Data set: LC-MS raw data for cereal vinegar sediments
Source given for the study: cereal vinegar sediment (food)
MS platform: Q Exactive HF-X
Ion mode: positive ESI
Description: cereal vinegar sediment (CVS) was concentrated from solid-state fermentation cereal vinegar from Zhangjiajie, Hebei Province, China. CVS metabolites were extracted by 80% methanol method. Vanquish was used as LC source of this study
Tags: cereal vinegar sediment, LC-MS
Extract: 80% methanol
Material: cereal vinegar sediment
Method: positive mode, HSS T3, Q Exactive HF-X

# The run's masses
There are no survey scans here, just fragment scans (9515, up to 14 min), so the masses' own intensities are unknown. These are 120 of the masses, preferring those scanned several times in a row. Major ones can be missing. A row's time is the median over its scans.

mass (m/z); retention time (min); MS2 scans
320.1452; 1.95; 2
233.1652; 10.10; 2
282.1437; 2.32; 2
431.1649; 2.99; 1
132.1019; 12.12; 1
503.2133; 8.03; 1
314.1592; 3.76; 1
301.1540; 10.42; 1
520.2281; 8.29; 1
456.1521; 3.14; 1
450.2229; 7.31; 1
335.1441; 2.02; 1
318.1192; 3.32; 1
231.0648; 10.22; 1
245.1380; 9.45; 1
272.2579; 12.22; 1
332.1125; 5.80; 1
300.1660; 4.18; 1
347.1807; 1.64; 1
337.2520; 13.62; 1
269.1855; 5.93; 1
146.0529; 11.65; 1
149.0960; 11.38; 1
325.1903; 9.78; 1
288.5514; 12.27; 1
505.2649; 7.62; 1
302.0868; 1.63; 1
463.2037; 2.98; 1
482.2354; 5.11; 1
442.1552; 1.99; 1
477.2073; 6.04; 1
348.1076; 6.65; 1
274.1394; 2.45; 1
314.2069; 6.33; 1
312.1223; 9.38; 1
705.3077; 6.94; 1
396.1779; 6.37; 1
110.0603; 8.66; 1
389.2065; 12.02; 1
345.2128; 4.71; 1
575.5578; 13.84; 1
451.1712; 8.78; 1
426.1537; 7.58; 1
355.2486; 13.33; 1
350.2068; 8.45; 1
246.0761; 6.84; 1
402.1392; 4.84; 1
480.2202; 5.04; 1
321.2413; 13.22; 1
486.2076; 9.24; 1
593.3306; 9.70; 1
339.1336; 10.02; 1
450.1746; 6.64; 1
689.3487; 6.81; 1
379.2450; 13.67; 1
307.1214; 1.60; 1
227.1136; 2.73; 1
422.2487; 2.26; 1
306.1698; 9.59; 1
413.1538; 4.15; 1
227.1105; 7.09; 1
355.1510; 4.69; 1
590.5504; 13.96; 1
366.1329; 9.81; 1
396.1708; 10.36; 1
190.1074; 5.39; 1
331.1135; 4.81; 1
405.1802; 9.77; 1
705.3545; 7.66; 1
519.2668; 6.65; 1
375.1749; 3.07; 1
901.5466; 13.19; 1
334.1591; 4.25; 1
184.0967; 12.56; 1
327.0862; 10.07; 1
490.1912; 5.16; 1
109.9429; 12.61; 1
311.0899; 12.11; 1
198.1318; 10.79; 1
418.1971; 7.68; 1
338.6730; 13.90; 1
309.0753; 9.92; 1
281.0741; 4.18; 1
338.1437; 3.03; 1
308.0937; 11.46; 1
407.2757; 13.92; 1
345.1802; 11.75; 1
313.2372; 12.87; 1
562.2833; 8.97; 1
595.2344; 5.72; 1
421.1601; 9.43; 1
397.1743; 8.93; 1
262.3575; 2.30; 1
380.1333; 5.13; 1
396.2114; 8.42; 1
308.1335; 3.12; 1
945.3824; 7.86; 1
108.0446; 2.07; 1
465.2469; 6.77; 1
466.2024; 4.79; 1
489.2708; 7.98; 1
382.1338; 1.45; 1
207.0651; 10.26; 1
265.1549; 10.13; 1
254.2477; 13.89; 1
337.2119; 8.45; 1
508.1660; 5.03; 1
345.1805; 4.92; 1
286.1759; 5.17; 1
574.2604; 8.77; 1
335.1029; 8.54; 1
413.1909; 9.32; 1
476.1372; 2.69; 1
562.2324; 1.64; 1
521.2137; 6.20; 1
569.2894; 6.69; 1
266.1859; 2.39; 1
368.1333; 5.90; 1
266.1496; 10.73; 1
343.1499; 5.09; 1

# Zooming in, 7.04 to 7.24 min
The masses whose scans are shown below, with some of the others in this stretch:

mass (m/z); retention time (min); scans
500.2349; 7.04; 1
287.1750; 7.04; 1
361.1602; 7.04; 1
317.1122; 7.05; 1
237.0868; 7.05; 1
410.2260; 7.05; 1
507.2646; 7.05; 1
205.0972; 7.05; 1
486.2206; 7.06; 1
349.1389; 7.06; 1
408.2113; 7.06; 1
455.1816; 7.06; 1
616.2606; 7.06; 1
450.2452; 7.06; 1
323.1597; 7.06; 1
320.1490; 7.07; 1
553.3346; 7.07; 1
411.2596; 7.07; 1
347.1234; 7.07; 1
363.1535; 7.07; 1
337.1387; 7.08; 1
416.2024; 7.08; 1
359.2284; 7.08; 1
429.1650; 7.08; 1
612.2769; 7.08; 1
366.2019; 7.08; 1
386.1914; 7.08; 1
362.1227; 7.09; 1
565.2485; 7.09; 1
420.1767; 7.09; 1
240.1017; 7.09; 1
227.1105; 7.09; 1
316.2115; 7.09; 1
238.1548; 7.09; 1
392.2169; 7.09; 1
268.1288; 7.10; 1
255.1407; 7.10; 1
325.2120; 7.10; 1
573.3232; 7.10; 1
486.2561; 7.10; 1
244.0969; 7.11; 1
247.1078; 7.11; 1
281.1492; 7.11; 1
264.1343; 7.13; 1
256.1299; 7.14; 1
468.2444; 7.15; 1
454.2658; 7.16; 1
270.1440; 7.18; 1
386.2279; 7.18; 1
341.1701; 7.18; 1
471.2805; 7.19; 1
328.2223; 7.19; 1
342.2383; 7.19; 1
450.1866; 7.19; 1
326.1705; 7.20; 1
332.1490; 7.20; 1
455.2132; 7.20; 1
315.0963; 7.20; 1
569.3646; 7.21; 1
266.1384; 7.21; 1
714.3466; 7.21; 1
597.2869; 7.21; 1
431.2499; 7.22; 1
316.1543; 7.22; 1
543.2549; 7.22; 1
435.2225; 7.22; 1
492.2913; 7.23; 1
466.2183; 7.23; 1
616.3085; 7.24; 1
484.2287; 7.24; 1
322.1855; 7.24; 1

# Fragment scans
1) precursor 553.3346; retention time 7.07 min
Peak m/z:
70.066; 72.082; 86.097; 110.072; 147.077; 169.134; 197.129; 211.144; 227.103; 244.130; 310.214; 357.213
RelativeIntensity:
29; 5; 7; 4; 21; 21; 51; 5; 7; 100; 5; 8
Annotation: Ion C26H45N6O7+, likely [M+H]+ of C26H44N6O7; structure open. Confidence 0.98. Class: Polypeptides.
Annotated peaks:
  310.214 C16H28N3O3+
  244.130 C10H18N3O4+
  227.103 C10H15N2O4+
  211.144 C11H19N2O2+
  197.129 C10H17N2O2+
  169.134 C9H17N2O+
  147.077 C5H11N2O3+
  110.072 C5H8N3+
  86.097 C5H12N+
  72.082 C4H10N+
  70.066 C4H8N+

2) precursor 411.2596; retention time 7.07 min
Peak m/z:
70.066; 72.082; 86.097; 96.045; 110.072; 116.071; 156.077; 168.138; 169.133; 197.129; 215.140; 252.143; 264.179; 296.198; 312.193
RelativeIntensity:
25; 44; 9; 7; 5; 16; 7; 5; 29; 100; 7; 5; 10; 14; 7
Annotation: Ion C20H35N4O5+, likely [M+H]+ of C20H34N4O5; structure open. Confidence 0.95. Class: Polypeptides.
Annotated peaks:
  312.193 C15H26N3O4+ (C5H9NO lost)
  296.198 C15H26N3O3+ (C5H9NO2 lost)
  215.140 C10H19N2O3+ (C10H16N2O2 lost)
  197.129 C10H17N2O2+
  169.133 C9H17N2O+
  168.138 C10H18NO+
  156.077 C6H10N3O2+
  116.071 C5H10NO2+
  110.072 C5H8N3+
  96.045 C5H6NO+
  86.097 C5H12N+
  72.082 C4H10N+
  70.066 C4H8N+
Structure candidates for C20H34N4O5 [M+H]+, most likely first:
  CC(C)C(N)C(=O)N1CCCC1C(=O)NC(C(=O)N1CCCC1C(=O)O)C(C)C (in silico) (0.21)
  Pro-Val-Val-Pro, CC(C)C(NC(=O)C1CCCN1)C(=O)NC(C(=O)N1CCCC1C(=O)O)C(C)C (0.04)
  not listed (0.75)

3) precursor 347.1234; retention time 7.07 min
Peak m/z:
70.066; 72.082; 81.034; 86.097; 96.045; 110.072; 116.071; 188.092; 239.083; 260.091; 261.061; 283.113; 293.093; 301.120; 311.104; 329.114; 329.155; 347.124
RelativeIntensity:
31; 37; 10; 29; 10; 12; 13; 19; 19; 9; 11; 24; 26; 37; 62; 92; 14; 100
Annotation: Best ion formula, uncertain: C17H19N2O6+. Confidence 0.81.
Annotated peaks:
  347.124 C17H19N2O6+ (precursor)
  329.114 C17H17N2O5+ (H2O lost)
  311.104 C17H15N2O4+ (2 H2O lost)
  301.120 C16H17N2O4+ (CH2O2 lost)
  293.093 C17H13N2O3+ (3 H2O lost)
  239.083 C14H11N2O2+ (C3H8O4 lost)
  188.092 C8H14NO4+ (C9H5NO2 lost)
  116.071 C5H10NO2+
  96.045 C5H6NO+
  86.097 C5H12N+
  81.034 C5H5O+
  72.082 C4H10N+
  70.066 C4H8N+

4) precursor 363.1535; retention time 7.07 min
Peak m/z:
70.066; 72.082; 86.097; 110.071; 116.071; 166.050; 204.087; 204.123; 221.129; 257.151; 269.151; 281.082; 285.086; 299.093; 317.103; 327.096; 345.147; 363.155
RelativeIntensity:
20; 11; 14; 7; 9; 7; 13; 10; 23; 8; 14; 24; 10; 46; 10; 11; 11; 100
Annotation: By mass alone: 116.071 C5H10NO2+, 86.097 C5H12N+, 72.082 C4H10N+, 70.066 C4H8N+. Commonly read as 86.097 (leucine or isoleucine immonium), 70.066 (proline immonium), though other structures fit.

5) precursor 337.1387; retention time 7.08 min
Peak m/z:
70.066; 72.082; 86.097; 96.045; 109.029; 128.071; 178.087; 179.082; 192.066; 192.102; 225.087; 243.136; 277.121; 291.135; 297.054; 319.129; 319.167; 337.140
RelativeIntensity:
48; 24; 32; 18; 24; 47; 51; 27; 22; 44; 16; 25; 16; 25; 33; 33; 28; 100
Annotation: Best ion formula, uncertain: C16H21N2O6+. Confidence 0.81.
Annotated peaks:
  337.140 C16H21N2O6+ (precursor)
  319.129 C16H19N2O5+ (H2O lost)
  291.135 C15H19N2O4+ (CH2O2 lost)
  192.102 C11H14NO2+ (C5H7NO4 lost)
  192.066 C10H10NO3+ (C6H11NO3 lost)
  179.082 C9H11N2O2+ (C7H10O4 lost)
  178.087 C10H12NO2+ (C6H9NO4 lost)
  128.071 C6H10NO2+
  109.029 C6H5O2+
  96.045 C5H6NO+
  86.097 C5H12N+
  72.082 C4H10N+
  70.066 C4H8N+

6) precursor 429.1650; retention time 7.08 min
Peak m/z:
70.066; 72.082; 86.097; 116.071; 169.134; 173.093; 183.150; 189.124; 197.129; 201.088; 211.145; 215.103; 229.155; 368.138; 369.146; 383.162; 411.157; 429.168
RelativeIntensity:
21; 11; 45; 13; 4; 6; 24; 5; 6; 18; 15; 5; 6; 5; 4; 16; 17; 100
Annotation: C22H25N2O7+ fits the precursor's mass; [M+H]+ of C22H24N2O7. Structure not assigned.
Annotated peaks:
  429.168 C22H25N2O7+ (precursor)
  411.157 C22H23N2O6+ (H2O lost)
  383.162 C21H23N2O5+ (CH2O2 lost)
  369.146 C20H21N2O5+ (C2H4O2 lost)
  368.138 C20H20N2O5+•
  215.103 C9H15N2O4+
  211.145 C11H19N2O2+
  201.088 C8H13N2O4+
  197.129 C10H17N2O2+
  189.124 C8H17N2O3+
  183.150 C10H19N2O+
  173.093 C7H13N2O3+
  169.134 C9H17N2O+
  116.071 C5H10NO2+
  86.097 C5H12N+
  72.082 C4H10N+
  70.066 C4H8N+

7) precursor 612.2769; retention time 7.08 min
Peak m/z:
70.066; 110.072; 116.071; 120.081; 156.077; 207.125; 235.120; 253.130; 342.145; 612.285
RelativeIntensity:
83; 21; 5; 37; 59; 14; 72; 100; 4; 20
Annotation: Ion C29H38N7O8+, likely [M+H]+ of C29H37N7O8; structure open. Confidence 0.99.
Annotated peaks:
  612.285 C29H38N7O8+ (precursor)
  207.125 C10H15N4O+
  156.077 C6H10N3O2+
  120.081 C8H10N+
  116.071 C5H10NO2+
  110.072 C5H8N3+
  70.066 C4H8N+

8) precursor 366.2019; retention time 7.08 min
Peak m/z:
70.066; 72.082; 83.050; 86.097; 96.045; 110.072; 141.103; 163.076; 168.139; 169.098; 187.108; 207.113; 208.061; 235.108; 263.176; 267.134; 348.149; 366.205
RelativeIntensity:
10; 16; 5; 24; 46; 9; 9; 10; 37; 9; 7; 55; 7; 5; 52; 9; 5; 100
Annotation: Composition C18H28N3O5+; not identified further. Another ion of the same compound would help confirm this. Confidence 0.94.
Annotated peaks:
  366.205 C18H28N3O5+ (precursor)
  267.134 C13H19N2O4+ (C5H9NO lost)
  263.176 C15H23N2O2+ (C3H5NO3 lost)
  235.108 C12H15N2O3+ (C6H13NO2 lost)
  208.061 C10H10NO4+ (C8H18N2O lost)
  207.113 C11H15N2O2+ (C7H13NO3 lost)
  187.108 C8H15N2O3+ (C10H13NO2 lost)
  169.098 C8H13N2O2+ (C10H15NO3 lost)
  168.139 C10H18NO+ (C8H10N2O4 lost)
  163.076 C10H11O2+
  141.103 C7H13N2O+
  110.072 C5H8N3+
  96.045 C5H6NO+
  86.097 C5H12N+
  83.050 C5H7O+
  72.082 C4H10N+
  70.066 C4H8N+

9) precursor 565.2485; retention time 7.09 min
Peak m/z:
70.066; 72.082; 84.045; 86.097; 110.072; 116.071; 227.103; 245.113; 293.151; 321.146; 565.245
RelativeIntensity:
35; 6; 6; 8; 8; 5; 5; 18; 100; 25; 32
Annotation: By mass alone: 116.071 C5H10NO2+, 110.072 C5H8N3+, 86.097 C5H12N+, 84.045 C4H6NO+, 72.082 C4H10N+, 70.066 C4H8N+. Commonly read as 70.066 (proline immonium), though other structures fit.

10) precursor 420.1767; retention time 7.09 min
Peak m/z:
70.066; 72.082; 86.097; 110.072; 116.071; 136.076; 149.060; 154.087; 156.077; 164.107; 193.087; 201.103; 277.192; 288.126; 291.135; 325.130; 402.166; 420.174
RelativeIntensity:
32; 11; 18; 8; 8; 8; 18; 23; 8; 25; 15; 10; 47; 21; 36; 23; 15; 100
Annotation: Ranked ion formulas (unconfirmed): C20H26N3O7+, score 0.79. If right, neutral C20H25N3O7, [M+H]+. If C20H26N3O7+: fragments: 325.130 C16H21O7+, 291.135 C15H19N2O4+, 201.103 C12H13N2O+, 193.087 C11H13O3+, 164.107 C10H14NO+, 156.077 C6H10N3O2+, 154.087 C8H12NO2+, 149.060 C9H9O2+, 136.076 C8H10NO+, 116.071 C5H10NO2+, 110.072 C5H8N3+, 86.097 C5H12N+, 72.082 C4H10N+, 70.066 C4H8N+. Mass differences fit C5H7NO3 to 291.135.

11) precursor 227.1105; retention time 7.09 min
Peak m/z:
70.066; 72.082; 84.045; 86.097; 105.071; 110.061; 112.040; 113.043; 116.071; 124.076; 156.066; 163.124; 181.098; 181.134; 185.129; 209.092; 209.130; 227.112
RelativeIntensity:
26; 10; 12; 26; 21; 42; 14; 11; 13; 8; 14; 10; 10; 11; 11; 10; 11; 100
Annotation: By mass alone: 163.124 C10H15N2+, 116.071 C5H10NO2+, 105.071 C8H9+, 84.045 C4H6NO+, 72.082 C4H10N+, 70.066 C4H8N+. Commonly read as 84.045 (glutamate or glutamine fragment), 70.066 (proline immonium), though other structures fit.

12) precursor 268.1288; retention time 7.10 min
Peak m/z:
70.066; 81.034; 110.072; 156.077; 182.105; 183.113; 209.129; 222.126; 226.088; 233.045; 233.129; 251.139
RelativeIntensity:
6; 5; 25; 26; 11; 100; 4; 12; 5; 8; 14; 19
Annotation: Level 4: C12H17N3O4 | [M+H]+.
Annotated peaks:
  209.129 C11H17N2O2+ (CHNO2 lost)
  183.113 C9H15N2O2+ (C3H3NO2 lost)
  182.105 C9H14N2O2+•
  156.077 C6H10N3O2+ (C6H8O2 lost)
  110.072 C5H8N3+ (C7H10O4 lost)
  81.034 C5H5O+ (C7H13N3O3 lost)
  70.066 C4H8N+ (C8H10N2O4 lost)

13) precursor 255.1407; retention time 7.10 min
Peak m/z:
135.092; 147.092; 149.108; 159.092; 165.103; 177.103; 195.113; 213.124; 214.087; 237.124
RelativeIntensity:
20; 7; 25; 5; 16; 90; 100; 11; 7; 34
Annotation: Unknown.

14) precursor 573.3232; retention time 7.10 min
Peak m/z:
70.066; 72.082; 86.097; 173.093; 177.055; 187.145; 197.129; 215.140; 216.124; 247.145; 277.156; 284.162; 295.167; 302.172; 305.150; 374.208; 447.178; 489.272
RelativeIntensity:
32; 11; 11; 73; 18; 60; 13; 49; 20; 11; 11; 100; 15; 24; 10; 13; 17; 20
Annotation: Best ion formula, uncertain: C25H45N6O9+. Confidence 0.73.
Annotated peaks:
  374.208 C17H30N2O7+•
  305.150 C16H21N2O4+
  302.172 C13H24N3O5+
  295.167 C15H23N2O4+
  284.162 C13H22N3O4+
  277.156 C15H21N2O3+
  247.145 C14H19N2O2+
  216.124 C10H18NO4+
  215.140 C10H19N2O3+
  197.129 C10H17N2O2+
  187.145 C9H19N2O2+
  177.055 C10H9O3+
  173.093 C7H13N2O3+
  86.097 C5H12N+
  72.082 C4H10N+
  70.066 C4H8N+

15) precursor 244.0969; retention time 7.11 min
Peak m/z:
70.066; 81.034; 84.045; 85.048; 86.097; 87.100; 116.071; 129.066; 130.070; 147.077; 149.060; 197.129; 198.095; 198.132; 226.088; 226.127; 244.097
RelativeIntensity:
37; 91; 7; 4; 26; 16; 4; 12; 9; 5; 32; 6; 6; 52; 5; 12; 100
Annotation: Composition C14H14NO3+; not identified further. Confidence 0.98.
Annotated peaks:
  244.097 C14H14NO3+ (precursor)
  226.088 C14H12NO2+ (H2O lost)
  149.060 C9H9O2+ (C5H5NO lost)
  84.045 C4H6NO+ (C10H8O2 lost)
  81.034 C5H5O+ (C9H9NO2 lost)
  70.066 C4H8N+ (C10H6O3 lost)

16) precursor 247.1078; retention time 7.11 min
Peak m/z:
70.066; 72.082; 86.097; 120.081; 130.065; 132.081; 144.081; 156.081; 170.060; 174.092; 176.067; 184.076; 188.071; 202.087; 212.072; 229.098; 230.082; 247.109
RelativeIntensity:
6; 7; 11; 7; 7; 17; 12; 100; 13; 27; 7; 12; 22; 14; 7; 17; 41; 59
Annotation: Composition C13H15N2O3+; not identified further. Confidence 1.00.
Annotated peaks:
  247.109 C13H15N2O3+ (precursor)
  230.082 C13H12NO3+ (NH3 lost)
  229.098 C13H13N2O2+ (H2O lost)
  212.072 C13H10NO2+ (H2O + NH3 lost)
  202.087 C12H12NO2+ (CH3NO lost)
  188.071 C11H10NO2+ (C2H5NO lost)
  184.076 C12H10NO+ (CH5NO2 lost)
  174.092 C11H12NO+ (C2H3NO2 lost)
  170.060 C11H8NO+ (C2H7NO2 lost)
  156.081 C11H10N+ (C2H5NO3 lost)
  144.081 C10H10N+ (C3H5NO3 lost)
  132.081 C9H10N+ (C4H5NO3 lost)
  130.065 C9H8N+ (C4H7NO3 lost)
  120.081 C8H10N+ (C5H5NO3 lost)
  72.082 C4H10N+ (C9H5NO3 lost)
  70.066 C4H8N+ (C9H7NO3 lost)

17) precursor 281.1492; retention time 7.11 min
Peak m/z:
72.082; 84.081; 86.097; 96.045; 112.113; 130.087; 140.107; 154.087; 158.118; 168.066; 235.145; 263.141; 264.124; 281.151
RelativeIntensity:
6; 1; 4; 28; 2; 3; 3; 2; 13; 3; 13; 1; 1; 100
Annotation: [M+H]+ of C14H20N2O4; a weak lead is 3-methyl-2-(2-pyridin-3-yloxypropanoylamino)pentanoic acid, CCC(C)C(NC(=O)C(C)Oc1cccnc1)C(=O)O or something close to it. Confidence 0.62. Class: Carboxylic acids and derivatives.
Annotated peaks:
  281.151 C14H21N2O4+ (precursor)
  264.124 C14H18NO4+ (NH3 lost)
  235.145 C13H19N2O2+ (CH2O2 lost)
  168.066 C8H10NO3+ (C6H11NO lost)
  158.118 C8H16NO2+ (C6H5NO2 lost)
  154.087 C8H12NO2+ (C6H9NO2 lost)
  140.107 C8H14NO+ (C6H7NO3 lost)
  130.087 C6H12NO2+ (C8H9NO2 lost)
  112.113 C7H14N+ (C7H7NO4 lost)
  96.045 C5H6NO+ (C9H15NO3 lost)
  86.097 C5H12N+ (C9H9NO4 lost)
  84.081 C5H10N+ (C9H11NO4 lost)
  72.082 C4H10N+

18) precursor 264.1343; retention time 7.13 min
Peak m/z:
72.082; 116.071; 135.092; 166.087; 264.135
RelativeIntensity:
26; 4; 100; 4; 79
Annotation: Best ion formula, uncertain: C13H18N3O3+. Confidence 0.59.
Annotated peaks:
  264.135 C13H18N3O3+ (precursor)
  166.087 C9H12NO2+ (C4H6N2O lost)
  135.092 C8H11N2+ (C5H7NO3 lost)
  116.071 C5H10NO2+ (C8H8N2O lost)
  72.082 C4H10N+ (C9H8N2O3 lost)

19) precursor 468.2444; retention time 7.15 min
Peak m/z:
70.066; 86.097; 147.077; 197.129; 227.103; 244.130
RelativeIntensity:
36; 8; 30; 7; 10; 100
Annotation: Composition C21H34N5O7+; not identified further. Confidence 1.00. Class: Polypeptides.
Annotated peaks:
  244.130 C10H18N3O4+
  227.103 C10H15N2O4+
  197.129 C10H17N2O2+
  147.077 C5H11N2O3+
  86.097 C5H12N+
  70.066 C4H8N+

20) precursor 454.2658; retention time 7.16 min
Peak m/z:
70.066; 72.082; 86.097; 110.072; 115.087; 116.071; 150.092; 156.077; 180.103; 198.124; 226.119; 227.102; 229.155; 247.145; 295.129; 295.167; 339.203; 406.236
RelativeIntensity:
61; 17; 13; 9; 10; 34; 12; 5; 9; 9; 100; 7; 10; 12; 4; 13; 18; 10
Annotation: Ion C21H36N5O6+, likely [M+H]+ of C21H35N5O6; structure open. Confidence 1.00. Class: Polypeptides.
Annotated peaks:
  339.203 C16H27N4O4+ (C5H9NO2 lost)
  295.167 C15H23N2O4+ (C6H13N3O2 lost)
  247.145 C14H19N2O2+
  229.155 C11H21N2O3+
  226.119 C10H16N3O3+
  198.124 C9H16N3O2+
  180.103 C10H14NO2+
  156.077 C6H10N3O2+
  150.092 C9H12NO+
  116.071 C5H10NO2+
  115.087 C5H11N2O+
  110.072 C5H8N3+
  86.097 C5H12N+
  72.082 C4H10N+
  70.066 C4H8N+

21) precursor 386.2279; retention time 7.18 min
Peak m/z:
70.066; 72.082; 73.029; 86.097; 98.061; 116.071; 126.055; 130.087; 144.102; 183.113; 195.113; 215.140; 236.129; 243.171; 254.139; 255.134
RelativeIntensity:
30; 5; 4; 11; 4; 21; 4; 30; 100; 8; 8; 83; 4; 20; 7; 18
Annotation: Ion C18H32N3O6+, likely [M+H]+ of C18H31N3O6; structure open. Confidence 0.93.
Annotated peaks:
  255.134 C12H19N2O4+ (C6H13NO2 lost)
  254.139 C13H20NO4+ (C5H12N2O2 lost)
  243.171 C12H23N2O3+ (C6H9NO3 lost)
  236.129 C13H18NO3+ (C5H14N2O3 lost)
  215.140 C10H19N2O3+ (C8H13NO3 lost)
  195.113 C10H15N2O2+ (C8H17NO4 lost)
  183.113 C9H15N2O2+
  144.102 C7H14NO2+
  130.087 C6H12NO2+
  126.055 C6H8NO2+
  116.071 C5H10NO2+
  98.061 C5H8NO+
  86.097 C5H12N+
  73.029 C3H5O2+
  72.082 C4H10N+
  70.066 C4H8N+

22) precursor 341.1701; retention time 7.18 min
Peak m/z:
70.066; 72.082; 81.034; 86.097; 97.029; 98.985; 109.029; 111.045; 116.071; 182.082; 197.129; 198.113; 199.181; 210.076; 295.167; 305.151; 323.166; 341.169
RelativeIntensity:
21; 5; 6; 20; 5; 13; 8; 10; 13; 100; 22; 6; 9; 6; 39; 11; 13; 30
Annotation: Composition C16H25N2O6+; not identified further. Confidence 0.98.
Annotated peaks:
  341.169 C16H25N2O6+ (precursor)
  305.151 C16H21N2O4+ (2 H2O lost)
  295.167 C15H23N2O4+ (CH2O2 lost)
  210.076 C10H12NO4+ (C6H13NO2 lost)
  198.113 C10H16NO3+ (C6H9NO3 lost)
  197.129 C10H17N2O2+ (C6H8O4 lost)
  182.082 C9H12NO3+ (C7H13NO3 lost)
  116.071 C5H10NO2+
  111.045 C6H7O2+
  109.029 C6H5O2+
  97.029 C5H5O2+
  86.097 C5H12N+
  81.034 C5H5O+
  72.082 C4H10N+
  70.066 C4H8N+

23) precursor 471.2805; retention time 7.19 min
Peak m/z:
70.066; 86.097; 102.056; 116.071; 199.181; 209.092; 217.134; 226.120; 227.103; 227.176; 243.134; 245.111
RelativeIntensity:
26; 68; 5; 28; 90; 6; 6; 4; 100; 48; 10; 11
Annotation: Ion C22H39N4O7+, likely [M+H]+ of C22H38N4O7; structure open. Confidence 0.98.
Annotated peaks:
  245.111 C5H17N4O7+
  243.134 C11H19N2O4+
  227.176 C12H23N2O2+
  227.103 C10H15N2O4+
  226.120 C10H16N3O3+
  217.134 C13H17N2O+
  209.092 C10H13N2O3+
  199.181 C11H23N2O+
  116.071 C5H10NO2+
  102.056 C4H8NO2+
  86.097 C5H12N+
  70.066 C4H8N+

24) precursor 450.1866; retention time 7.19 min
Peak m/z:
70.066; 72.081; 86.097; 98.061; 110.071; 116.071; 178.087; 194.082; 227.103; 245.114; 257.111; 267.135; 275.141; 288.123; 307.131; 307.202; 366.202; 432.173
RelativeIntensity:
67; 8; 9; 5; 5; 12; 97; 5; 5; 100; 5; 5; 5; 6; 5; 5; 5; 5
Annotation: Ion C21H28N3O8+, likely [M+H]+ of C21H27N3O8; structure open. Confidence 0.98.
Annotated peaks:
  307.131 C15H19N2O5+ (C6H9NO3 lost)
  267.135 C13H19N2O4+ (C8H9NO4 lost)
  245.114 C10H17N2O5+
  227.103 C10H15N2O4+
  194.082 C10H12NO3+
  178.087 C10H12NO2+
  116.071 C5H10NO2+
  110.071 C5H8N3+
  98.061 C5H8NO+
  86.097 C5H12N+
  72.081 C4H10N+
  70.066 C4H8N+

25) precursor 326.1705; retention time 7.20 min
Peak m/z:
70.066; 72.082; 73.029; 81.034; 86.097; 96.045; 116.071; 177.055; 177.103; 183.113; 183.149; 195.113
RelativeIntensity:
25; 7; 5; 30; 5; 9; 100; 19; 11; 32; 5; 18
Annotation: Precursor ion composition C15H24N3O5+; no structure assigned.
Annotated peaks:
  195.113 C10H15N2O2+ (C5H9NO3 lost)
  183.149 C10H19N2O+ (C5H5NO4 lost)
  183.113 C9H15N2O2+ (C6H9NO3 lost)
  177.103 C10H13N2O+ (C5H11NO4 lost)
  177.055 C10H9O3+ (C5H15N3O2 lost)
  116.071 C5H10NO2+
  96.045 C5H6NO+
  86.097 C5H12N+
  81.034 C5H5O+
  73.029 C3H5O2+
  72.082 C4H10N+
  70.066 C4H8N+

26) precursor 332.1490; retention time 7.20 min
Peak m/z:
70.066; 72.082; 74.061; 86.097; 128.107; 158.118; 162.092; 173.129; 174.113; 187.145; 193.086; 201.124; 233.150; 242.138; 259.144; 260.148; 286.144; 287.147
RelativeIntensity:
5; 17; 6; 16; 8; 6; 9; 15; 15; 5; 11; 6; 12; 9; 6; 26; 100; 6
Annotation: Ion C18H22NO5+, likely [M+H]+ of C18H21NO5; structure open. Confidence 0.86.
Annotated peaks:
  286.144 C17H20NO3+ (CH2O2 lost)
  193.086 C11H13O3+ (C7H9NO2 lost)
  174.113 C8H16NO3+ (C10H6O2 lost)
  162.092 C10H12NO+ (C8H10O4 lost)
  158.118 C8H16NO2+ (C10H6O3 lost)
  128.107 C7H14NO+
  86.097 C5H12N+
  74.061 C3H8NO+
  72.082 C4H10N+
  70.066 C4H8N+

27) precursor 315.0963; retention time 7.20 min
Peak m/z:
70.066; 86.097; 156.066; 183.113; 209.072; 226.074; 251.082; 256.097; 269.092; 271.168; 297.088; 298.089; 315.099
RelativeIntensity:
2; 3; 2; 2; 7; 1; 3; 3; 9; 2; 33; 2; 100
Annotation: Best ion formula, uncertain: C16H15N2O5+. Confidence 0.72.
Annotated peaks:
  315.099 C16H15N2O5+ (precursor)
  297.088 C16H13N2O4+ (H2O lost)
  269.092 C15H13N2O3+ (CH2O2 lost)
  256.097 C15H14NO3+ (CHNO2 lost)
  251.082 C15H11N2O2+ (CH2O2 + H2O lost)
  209.072 C13H9N2O+ (C3H6O4 lost)
  156.066 C7H10NO3+ (C9H5NO2 lost)
  70.066 C4H8N+

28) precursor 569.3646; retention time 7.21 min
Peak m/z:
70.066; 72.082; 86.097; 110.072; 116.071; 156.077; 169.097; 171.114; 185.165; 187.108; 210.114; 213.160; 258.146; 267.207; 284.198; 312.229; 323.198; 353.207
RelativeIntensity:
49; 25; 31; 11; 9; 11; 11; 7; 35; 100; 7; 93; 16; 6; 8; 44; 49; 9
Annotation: Ion C27H49N6O7+, likely [M+H]+ of C27H48N6O7; structure open. Confidence 0.95. Class: Polypeptides.
Annotated peaks:
  323.198 C17H27N2O4+
  312.229 C16H30N3O3+
  284.198 C14H26N3O3+
  267.207 C15H27N2O2+
  258.146 C11H20N3O4+
  213.160 C11H21N2O2+
  210.114 C11H16NO3+
  187.108 C8H15N2O3+
  185.165 C10H21N2O+
  171.114 C8H15N2O2+
  169.097 C8H13N2O2+
  156.077 C6H10N3O2+
  116.071 C5H10NO2+
  110.072 C5H8N3+
  86.097 C5H12N+
  72.082 C4H10N+
  70.066 C4H8N+

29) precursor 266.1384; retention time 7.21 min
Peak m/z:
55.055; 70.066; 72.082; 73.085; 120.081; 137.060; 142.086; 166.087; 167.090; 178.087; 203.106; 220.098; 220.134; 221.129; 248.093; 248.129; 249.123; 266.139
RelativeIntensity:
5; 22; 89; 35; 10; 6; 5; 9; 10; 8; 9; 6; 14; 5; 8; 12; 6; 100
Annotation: Composition C14H20NO4+; not identified further. Confidence 1.00.
Annotated peaks:
  266.139 C14H20NO4+ (precursor)
  248.129 C14H18NO3+ (H2O lost)
  220.134 C13H18NO2+ (CH2O2 lost)
  220.098 C12H14NO3+ (C2H6O lost)
  178.087 C10H12NO2+ (C4H8O2 lost)
  166.087 C9H12NO2+ (C5H8O2 lost)
  142.086 C7H12NO2+ (C7H8O2 lost)
  137.060 C8H9O2+ (C6H11NO2 lost)
  120.081 C8H10N+ (C6H10O4 lost)
  72.082 C4H10N+ (C10H10O4 lost)
  70.066 C4H8N+ (C10H12O4 lost)
  55.055 C4H7+

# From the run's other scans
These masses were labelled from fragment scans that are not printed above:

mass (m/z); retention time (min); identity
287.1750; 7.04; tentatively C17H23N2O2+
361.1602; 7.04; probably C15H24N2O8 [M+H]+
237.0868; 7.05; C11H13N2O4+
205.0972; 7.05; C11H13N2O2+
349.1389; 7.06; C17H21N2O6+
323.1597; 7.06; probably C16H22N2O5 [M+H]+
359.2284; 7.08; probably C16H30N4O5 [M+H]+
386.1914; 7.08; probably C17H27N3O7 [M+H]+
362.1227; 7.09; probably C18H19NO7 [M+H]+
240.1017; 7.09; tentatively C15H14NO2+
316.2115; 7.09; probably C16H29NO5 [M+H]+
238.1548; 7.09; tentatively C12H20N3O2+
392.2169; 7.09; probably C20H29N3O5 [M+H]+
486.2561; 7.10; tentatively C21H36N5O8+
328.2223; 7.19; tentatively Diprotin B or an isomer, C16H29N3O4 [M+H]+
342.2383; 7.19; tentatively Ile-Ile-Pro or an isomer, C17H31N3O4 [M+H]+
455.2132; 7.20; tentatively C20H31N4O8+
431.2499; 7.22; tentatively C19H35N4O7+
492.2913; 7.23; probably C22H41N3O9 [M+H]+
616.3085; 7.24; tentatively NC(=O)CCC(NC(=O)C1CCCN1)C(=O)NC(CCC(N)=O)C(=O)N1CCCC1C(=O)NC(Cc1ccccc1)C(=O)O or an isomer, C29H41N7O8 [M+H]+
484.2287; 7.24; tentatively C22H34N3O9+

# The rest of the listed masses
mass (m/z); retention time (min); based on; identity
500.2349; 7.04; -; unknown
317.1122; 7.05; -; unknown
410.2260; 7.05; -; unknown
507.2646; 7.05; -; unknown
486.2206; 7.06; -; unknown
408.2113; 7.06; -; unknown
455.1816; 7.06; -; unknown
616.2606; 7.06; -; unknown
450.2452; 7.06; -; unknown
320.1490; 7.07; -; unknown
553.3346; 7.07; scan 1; probably C26H44N6O7 [M+H]+
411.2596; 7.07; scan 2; probably C20H34N4O5 [M+H]+
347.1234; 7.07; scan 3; tentatively C17H19N2O6+
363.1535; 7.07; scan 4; unknown
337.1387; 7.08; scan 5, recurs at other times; tentatively C16H21N2O6+ (perhaps background, or a peak's tail)
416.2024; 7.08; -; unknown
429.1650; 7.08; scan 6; probably C22H24N2O7 [M+H]+
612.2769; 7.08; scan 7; probably C29H37N7O8 [M+H]+
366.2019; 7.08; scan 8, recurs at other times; probably C18H28N3O5+ (perhaps background, or a peak's tail)
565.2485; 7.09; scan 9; unknown
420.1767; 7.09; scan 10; unknown
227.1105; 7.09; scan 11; unknown
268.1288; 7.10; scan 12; probably C12H17N3O4 [M+H]+
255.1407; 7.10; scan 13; unknown
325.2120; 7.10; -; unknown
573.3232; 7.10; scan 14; tentatively C25H45N6O9+
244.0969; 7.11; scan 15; C14H14NO3+
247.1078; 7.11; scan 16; C13H15N2O3+
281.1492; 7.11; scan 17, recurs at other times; tentatively 3-methyl-2-(2-pyridin-3-yloxypropanoylamino)pentanoic acid or an isomer, C14H20N2O4 [M+H]+ (perhaps background, or a peak's tail)
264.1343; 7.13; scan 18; tentatively C13H18N3O3+
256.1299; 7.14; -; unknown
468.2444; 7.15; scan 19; C21H34N5O7+
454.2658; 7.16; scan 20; probably C21H35N5O6 [M+H]+
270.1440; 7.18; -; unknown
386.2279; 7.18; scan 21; probably C18H31N3O6 [M+H]+
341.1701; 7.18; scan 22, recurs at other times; C16H25N2O6+ (perhaps background, or a peak's tail)
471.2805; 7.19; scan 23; probably C22H38N4O7 [M+H]+
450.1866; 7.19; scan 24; probably C21H27N3O8 [M+H]+
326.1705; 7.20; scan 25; C15H24N3O5+
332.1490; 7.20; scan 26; probably C18H21NO5 [M+H]+
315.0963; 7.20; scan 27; tentatively C16H15N2O5+
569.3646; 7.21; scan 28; probably C27H48N6O7 [M+H]+
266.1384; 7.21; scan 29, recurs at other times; C14H20NO4+ (perhaps background, or a peak's tail)
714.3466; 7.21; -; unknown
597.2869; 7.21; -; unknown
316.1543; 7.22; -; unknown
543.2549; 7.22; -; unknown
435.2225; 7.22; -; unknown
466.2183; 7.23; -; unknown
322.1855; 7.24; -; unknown